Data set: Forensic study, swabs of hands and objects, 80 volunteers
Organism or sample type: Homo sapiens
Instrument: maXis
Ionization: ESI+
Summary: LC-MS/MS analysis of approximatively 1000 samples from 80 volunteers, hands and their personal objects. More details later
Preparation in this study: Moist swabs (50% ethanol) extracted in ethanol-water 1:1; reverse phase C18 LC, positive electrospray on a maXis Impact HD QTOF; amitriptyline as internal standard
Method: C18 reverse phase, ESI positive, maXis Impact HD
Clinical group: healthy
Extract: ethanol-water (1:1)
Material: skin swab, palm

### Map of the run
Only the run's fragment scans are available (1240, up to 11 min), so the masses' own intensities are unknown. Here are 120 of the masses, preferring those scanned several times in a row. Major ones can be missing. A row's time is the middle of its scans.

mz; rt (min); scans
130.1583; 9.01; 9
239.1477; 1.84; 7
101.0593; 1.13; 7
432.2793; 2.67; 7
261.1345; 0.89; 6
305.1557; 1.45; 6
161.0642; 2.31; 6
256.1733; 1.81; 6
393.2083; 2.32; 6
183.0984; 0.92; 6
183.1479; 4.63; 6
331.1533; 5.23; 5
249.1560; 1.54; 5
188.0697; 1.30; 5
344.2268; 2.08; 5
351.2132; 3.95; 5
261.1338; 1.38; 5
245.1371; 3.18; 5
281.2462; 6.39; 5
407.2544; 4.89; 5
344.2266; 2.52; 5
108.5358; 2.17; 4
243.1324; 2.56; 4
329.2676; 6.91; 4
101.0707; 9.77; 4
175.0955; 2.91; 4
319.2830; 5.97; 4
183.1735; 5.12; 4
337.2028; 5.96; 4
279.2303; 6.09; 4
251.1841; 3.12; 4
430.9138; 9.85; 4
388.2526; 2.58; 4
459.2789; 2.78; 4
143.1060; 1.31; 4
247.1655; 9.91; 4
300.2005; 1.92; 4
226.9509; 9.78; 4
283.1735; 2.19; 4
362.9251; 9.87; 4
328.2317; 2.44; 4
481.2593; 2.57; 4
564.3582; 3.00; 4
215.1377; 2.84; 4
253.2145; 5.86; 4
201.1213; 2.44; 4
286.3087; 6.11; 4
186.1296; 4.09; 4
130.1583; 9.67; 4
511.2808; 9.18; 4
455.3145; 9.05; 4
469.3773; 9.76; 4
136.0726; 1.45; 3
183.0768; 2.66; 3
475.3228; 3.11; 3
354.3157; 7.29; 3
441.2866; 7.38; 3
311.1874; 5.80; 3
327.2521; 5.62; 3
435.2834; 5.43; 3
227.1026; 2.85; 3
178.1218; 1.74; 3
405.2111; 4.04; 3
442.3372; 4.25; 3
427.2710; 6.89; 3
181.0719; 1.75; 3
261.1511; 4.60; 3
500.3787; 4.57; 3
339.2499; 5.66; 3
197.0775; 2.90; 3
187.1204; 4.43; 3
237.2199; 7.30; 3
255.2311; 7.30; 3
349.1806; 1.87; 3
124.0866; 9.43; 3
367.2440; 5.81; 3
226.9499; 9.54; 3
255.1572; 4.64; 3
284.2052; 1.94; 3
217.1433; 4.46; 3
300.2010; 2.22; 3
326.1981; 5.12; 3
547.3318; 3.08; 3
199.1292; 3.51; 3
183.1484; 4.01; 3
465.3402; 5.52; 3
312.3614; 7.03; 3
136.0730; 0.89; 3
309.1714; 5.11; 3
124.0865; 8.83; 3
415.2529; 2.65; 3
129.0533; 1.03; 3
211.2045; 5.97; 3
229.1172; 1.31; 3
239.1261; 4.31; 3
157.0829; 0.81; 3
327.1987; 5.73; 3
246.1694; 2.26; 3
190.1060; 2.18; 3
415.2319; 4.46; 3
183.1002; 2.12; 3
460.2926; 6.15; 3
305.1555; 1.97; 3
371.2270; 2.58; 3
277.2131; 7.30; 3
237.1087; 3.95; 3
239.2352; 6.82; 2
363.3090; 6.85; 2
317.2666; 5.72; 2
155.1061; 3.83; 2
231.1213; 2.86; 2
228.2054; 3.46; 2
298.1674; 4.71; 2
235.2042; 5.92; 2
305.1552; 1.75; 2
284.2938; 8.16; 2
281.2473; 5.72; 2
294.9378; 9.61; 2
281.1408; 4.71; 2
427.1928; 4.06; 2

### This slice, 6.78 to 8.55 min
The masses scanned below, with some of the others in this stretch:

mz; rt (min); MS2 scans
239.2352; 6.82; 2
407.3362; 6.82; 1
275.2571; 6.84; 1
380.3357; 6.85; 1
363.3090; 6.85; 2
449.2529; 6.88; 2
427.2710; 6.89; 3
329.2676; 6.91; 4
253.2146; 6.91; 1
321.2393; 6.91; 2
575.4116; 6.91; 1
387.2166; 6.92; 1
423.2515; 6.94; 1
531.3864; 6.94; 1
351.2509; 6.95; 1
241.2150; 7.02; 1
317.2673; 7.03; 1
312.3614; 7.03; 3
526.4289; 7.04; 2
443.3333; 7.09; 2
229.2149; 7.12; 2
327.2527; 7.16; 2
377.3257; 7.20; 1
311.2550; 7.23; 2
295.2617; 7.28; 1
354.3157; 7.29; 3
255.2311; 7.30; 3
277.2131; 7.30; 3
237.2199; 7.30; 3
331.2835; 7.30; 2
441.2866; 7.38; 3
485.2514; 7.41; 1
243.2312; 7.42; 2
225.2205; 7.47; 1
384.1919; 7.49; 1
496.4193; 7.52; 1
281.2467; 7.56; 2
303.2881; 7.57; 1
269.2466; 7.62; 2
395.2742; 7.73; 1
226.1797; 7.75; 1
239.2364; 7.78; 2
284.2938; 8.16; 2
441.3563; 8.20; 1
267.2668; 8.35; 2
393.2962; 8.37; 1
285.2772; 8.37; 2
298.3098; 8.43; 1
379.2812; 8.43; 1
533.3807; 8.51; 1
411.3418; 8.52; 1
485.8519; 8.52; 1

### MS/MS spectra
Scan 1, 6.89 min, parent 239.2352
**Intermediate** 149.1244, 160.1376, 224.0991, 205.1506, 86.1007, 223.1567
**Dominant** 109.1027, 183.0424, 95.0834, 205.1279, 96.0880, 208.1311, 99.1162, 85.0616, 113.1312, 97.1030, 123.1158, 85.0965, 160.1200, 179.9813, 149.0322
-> Low-mass fragments fit 113.1312 C8H17+, 99.1162 C7H15+.

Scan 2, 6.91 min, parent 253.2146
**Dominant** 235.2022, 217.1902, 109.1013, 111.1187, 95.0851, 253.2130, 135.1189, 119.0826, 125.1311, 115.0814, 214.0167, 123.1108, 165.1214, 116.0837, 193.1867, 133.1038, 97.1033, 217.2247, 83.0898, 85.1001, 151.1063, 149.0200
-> Low-mass fragments fit 125.1311 C9H17+, 109.1013 C8H13+, 95.0851 C7H11+, 85.1001 C6H13+.

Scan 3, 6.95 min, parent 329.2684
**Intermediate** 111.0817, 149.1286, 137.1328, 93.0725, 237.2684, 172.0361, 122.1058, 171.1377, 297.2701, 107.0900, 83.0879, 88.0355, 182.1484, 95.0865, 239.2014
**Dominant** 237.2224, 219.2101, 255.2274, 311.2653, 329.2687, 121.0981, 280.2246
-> Best ion formula, uncertain: C19H37O4+. Some main peaks are unassigned, so the spectrum may be mixed.

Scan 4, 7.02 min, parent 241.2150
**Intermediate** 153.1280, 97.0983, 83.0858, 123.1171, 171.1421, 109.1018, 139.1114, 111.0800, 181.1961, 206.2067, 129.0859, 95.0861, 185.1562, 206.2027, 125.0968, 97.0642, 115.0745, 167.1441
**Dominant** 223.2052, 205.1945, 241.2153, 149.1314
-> C15H29O2+; most likely C15H28O2 as [M+H]+. No structure assigned.

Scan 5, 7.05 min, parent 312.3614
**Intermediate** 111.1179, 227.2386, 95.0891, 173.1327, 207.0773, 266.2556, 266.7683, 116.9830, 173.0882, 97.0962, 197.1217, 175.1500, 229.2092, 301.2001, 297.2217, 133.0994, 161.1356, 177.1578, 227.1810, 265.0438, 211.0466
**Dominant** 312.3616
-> Best ion formula, uncertain: C21H46N+.

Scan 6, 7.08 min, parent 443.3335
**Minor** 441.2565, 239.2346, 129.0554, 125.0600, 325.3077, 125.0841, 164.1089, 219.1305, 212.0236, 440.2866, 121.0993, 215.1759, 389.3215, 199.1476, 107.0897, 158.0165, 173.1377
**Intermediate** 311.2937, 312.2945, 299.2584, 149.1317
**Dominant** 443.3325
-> Mass differences fit C5H8O4 to 311.2937. Composition C23H48NaO6+; not identified further. This ion alone may not settle the call.

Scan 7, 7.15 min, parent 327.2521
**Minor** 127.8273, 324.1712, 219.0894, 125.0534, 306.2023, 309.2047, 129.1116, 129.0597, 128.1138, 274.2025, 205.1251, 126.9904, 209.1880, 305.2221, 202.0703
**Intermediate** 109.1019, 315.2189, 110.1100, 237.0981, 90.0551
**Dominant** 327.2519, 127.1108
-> Composition C19H35O4+; not identified further.

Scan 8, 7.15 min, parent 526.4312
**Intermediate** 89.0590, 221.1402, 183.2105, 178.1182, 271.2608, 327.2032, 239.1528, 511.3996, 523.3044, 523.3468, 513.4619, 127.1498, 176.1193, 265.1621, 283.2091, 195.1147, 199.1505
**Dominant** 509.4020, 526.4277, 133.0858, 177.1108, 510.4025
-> Best ion formula, uncertain: C27H60NO8+. The call may need more than this one scan.

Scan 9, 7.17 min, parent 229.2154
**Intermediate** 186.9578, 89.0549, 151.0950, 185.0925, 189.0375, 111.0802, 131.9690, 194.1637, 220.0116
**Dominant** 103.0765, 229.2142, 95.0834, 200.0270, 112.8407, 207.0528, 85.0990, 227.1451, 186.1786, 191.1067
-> C14H29O2+; most likely C14H28O2 as [M+H]+. No structure assigned. Some main peaks are unassigned, so the spectrum may be mixed.

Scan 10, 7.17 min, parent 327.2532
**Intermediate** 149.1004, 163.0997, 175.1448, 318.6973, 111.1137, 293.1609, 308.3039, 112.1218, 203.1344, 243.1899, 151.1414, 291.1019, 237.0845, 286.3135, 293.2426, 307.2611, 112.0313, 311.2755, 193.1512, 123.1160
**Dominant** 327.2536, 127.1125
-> Composition C19H35O4+; not identified further. A better scan would help confirm this. Some main peaks are unassigned, so the spectrum may be mixed.

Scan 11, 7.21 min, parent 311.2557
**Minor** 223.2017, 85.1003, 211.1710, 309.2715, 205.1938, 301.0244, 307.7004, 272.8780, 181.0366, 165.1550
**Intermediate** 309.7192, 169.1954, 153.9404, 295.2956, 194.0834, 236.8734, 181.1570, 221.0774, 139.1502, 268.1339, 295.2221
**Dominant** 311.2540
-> Best ion formula, uncertain: C17H36NaO3+. This ion alone may not settle the call.

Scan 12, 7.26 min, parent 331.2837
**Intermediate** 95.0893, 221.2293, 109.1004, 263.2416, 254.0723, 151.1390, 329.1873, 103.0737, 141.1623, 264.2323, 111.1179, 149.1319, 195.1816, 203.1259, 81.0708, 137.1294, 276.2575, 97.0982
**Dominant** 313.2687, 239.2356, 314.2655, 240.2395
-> Composition C19H39O4+; not identified further. Some main peaks are unassigned, so the spectrum may be mixed.

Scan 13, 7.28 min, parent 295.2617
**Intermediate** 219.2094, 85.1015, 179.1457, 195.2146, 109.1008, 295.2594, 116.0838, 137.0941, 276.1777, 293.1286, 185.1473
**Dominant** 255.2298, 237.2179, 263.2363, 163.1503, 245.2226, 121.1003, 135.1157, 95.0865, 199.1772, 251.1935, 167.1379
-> Mass differences fit CH4O to 263.2363. Composition C19H35O2+; not identified further. Some main peaks are unassigned, so the spectrum may be mixed.

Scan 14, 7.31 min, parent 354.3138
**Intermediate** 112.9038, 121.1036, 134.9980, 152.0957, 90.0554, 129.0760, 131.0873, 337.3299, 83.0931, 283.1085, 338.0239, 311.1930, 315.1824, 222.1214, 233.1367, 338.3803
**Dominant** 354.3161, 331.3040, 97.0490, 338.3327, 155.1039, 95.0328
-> Low-mass fragments fit 90.0554 C3H8NO2+.

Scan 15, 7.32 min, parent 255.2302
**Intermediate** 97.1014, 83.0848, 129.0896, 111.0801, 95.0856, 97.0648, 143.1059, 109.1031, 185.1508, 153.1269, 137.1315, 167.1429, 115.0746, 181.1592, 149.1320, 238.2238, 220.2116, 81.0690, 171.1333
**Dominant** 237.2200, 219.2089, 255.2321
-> Composition C16H31O2+; not identified further.

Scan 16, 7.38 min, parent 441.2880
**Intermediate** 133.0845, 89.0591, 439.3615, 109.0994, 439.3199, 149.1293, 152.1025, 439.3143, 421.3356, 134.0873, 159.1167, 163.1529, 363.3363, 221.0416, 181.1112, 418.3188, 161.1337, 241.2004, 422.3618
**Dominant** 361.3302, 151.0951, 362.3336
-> Mass differences fit SO3 to 361.3302. [M+H]+ of C21H44O7S; a weak lead is 2-[2-(2-pentadecoxyethoxy)ethoxy]ethyl hydrogen sulfate, CCCCCCCCCCCCCCCOCCOCCOCCOS(=O)(=O)O or something close to it.

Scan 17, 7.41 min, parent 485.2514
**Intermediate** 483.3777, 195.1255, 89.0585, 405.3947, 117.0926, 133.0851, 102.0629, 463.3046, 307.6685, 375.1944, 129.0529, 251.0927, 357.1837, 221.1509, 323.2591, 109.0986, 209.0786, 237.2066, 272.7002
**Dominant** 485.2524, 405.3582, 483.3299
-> Comes out with scan 16, and together they fit one molecule, C21H44O7S, as [M+H]+ there and [M+2Na-H]+ here. From this scan alone: Low-mass fragments fit 89.0585 C4H9O2+. Possible markers: 89.0585 (polyethylene glycol unit).

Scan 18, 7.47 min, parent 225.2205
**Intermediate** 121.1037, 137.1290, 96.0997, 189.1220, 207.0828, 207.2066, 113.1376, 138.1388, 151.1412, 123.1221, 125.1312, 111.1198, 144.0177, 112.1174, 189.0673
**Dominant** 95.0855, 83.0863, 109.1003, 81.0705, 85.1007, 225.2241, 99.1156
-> Composition C15H29O+; not identified further.

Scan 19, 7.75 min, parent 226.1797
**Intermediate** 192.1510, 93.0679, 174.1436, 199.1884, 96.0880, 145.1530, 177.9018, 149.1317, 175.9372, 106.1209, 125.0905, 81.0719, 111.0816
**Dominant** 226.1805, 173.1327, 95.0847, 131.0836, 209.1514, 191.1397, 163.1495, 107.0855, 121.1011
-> Composition C13H24NO2+; not identified further.

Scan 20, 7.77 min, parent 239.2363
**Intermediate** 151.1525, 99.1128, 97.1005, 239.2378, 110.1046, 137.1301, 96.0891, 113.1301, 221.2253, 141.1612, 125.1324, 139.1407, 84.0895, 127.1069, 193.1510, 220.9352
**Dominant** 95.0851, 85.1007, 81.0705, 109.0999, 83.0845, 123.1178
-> Composition C16H31O+; not identified further.

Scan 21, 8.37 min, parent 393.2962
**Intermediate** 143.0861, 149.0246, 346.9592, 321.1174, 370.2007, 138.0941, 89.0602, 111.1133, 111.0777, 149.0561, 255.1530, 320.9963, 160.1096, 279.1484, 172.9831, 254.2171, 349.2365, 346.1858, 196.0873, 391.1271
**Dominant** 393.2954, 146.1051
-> Low-mass fragments fit 143.0861 C11H11+, 89.0602 C4H9O2+. Possible markers: 89.0602 (polyethylene glycol unit).

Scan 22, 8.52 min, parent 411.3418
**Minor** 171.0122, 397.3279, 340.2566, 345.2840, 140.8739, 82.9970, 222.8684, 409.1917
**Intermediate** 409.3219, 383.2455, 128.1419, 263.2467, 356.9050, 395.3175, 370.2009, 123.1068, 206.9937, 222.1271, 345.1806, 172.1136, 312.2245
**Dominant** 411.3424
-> Best ion formula, uncertain: C23H48NaO4+. This ion alone may not settle the call.

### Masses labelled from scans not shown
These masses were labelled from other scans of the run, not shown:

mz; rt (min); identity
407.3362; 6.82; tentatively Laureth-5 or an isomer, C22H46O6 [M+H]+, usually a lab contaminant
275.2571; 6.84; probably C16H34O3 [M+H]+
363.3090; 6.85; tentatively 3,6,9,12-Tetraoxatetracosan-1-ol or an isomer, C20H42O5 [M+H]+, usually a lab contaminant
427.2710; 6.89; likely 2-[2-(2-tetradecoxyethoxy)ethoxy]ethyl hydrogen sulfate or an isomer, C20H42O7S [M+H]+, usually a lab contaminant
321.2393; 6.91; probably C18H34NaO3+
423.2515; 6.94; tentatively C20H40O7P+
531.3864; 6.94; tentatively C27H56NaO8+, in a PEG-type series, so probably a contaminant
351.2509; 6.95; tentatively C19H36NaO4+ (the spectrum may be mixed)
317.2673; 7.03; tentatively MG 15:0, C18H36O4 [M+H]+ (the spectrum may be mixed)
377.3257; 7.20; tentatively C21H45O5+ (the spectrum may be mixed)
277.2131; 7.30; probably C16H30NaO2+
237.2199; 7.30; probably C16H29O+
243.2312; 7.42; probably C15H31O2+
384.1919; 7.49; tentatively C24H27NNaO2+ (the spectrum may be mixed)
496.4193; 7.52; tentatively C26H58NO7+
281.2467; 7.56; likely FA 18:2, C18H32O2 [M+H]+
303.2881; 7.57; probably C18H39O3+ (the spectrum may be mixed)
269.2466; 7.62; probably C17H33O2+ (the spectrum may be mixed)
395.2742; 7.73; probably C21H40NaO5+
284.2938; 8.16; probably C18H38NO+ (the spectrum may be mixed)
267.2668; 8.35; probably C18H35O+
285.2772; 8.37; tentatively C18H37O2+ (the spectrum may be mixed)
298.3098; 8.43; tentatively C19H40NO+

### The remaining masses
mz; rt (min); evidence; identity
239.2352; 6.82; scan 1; not assigned
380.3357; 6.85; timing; probably [M+NH4]+ of the molecule that gives 363.3090 (tentatively 3,6,9,12-Tetraoxatetracosan-1-ol or an isomer), usually a lab contaminant
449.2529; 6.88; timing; probably [M+Na]+ of the molecule that gives 427.2710 (C20H42O7S), usually a lab contaminant
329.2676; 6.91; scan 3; tentatively C19H37O4+ (the spectrum may be mixed)
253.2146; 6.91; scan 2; not assigned
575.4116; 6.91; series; likely an ethoxylated polymer, one of a series with steps of C2H4O
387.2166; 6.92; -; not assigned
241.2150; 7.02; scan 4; probably C15H28O2 [M+H]+
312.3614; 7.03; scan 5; tentatively C21H46N+
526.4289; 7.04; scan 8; tentatively C27H60NO8+
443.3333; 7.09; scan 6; probably C23H48NaO6+, in a PEG-type series, so probably a contaminant
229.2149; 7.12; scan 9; probably C14H28O2 [M+H]+ (the spectrum may be mixed)
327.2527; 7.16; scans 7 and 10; C19H35O4+
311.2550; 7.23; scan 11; tentatively C17H36NaO3+, in a PEG-type series, so probably a contaminant
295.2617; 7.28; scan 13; probably C19H35O2+ (the spectrum may be mixed)
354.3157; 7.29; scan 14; not assigned
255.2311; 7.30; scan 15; C16H31O2+
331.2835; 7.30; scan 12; probably C19H39O4+ (the spectrum may be mixed)
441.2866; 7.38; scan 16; tentatively 2-[2-(2-pentadecoxyethoxy)ethoxy]ethyl hydrogen sulfate or an isomer, C21H44O7S [M+H]+, usually a lab contaminant
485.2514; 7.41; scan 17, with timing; probably [M+2Na-H]+ of the molecule that gives 441.2866 (C21H44O7S), usually a lab contaminant
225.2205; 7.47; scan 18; C15H29O+
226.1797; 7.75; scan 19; probably C13H24NO2+
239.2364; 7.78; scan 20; C16H31O+
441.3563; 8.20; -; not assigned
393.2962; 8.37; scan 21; not assigned
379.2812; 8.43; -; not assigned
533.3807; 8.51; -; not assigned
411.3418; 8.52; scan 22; tentatively C23H48NaO4+
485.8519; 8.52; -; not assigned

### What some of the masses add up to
- At 6.85 min, 2 masses probably come from one molecule, tentatively 3,6,9,12-Tetraoxatetracosan-1-ol or an isomer (C20H42O5), usually a lab contaminant: 363.3090 [M+H]+ and 380.3357 [M+NH4]+.
- At 6.89 min, 2 masses probably come from one molecule, likely 2-[2-(2-tetradecoxyethoxy)ethoxy]ethyl hydrogen sulfate or an isomer (C20H42O7S), usually a lab contaminant: 427.2710 [M+H]+ and 449.2529 [M+Na]+.
- At 7.38 min, 2 masses probably come from one molecule, tentatively 2-[2-(2-pentadecoxyethoxy)ethoxy]ethyl hydrogen sulfate or an isomer (C21H44O7S), usually a lab contaminant: 441.2866 [M+H]+ and 485.2514 [M+2Na-H]+.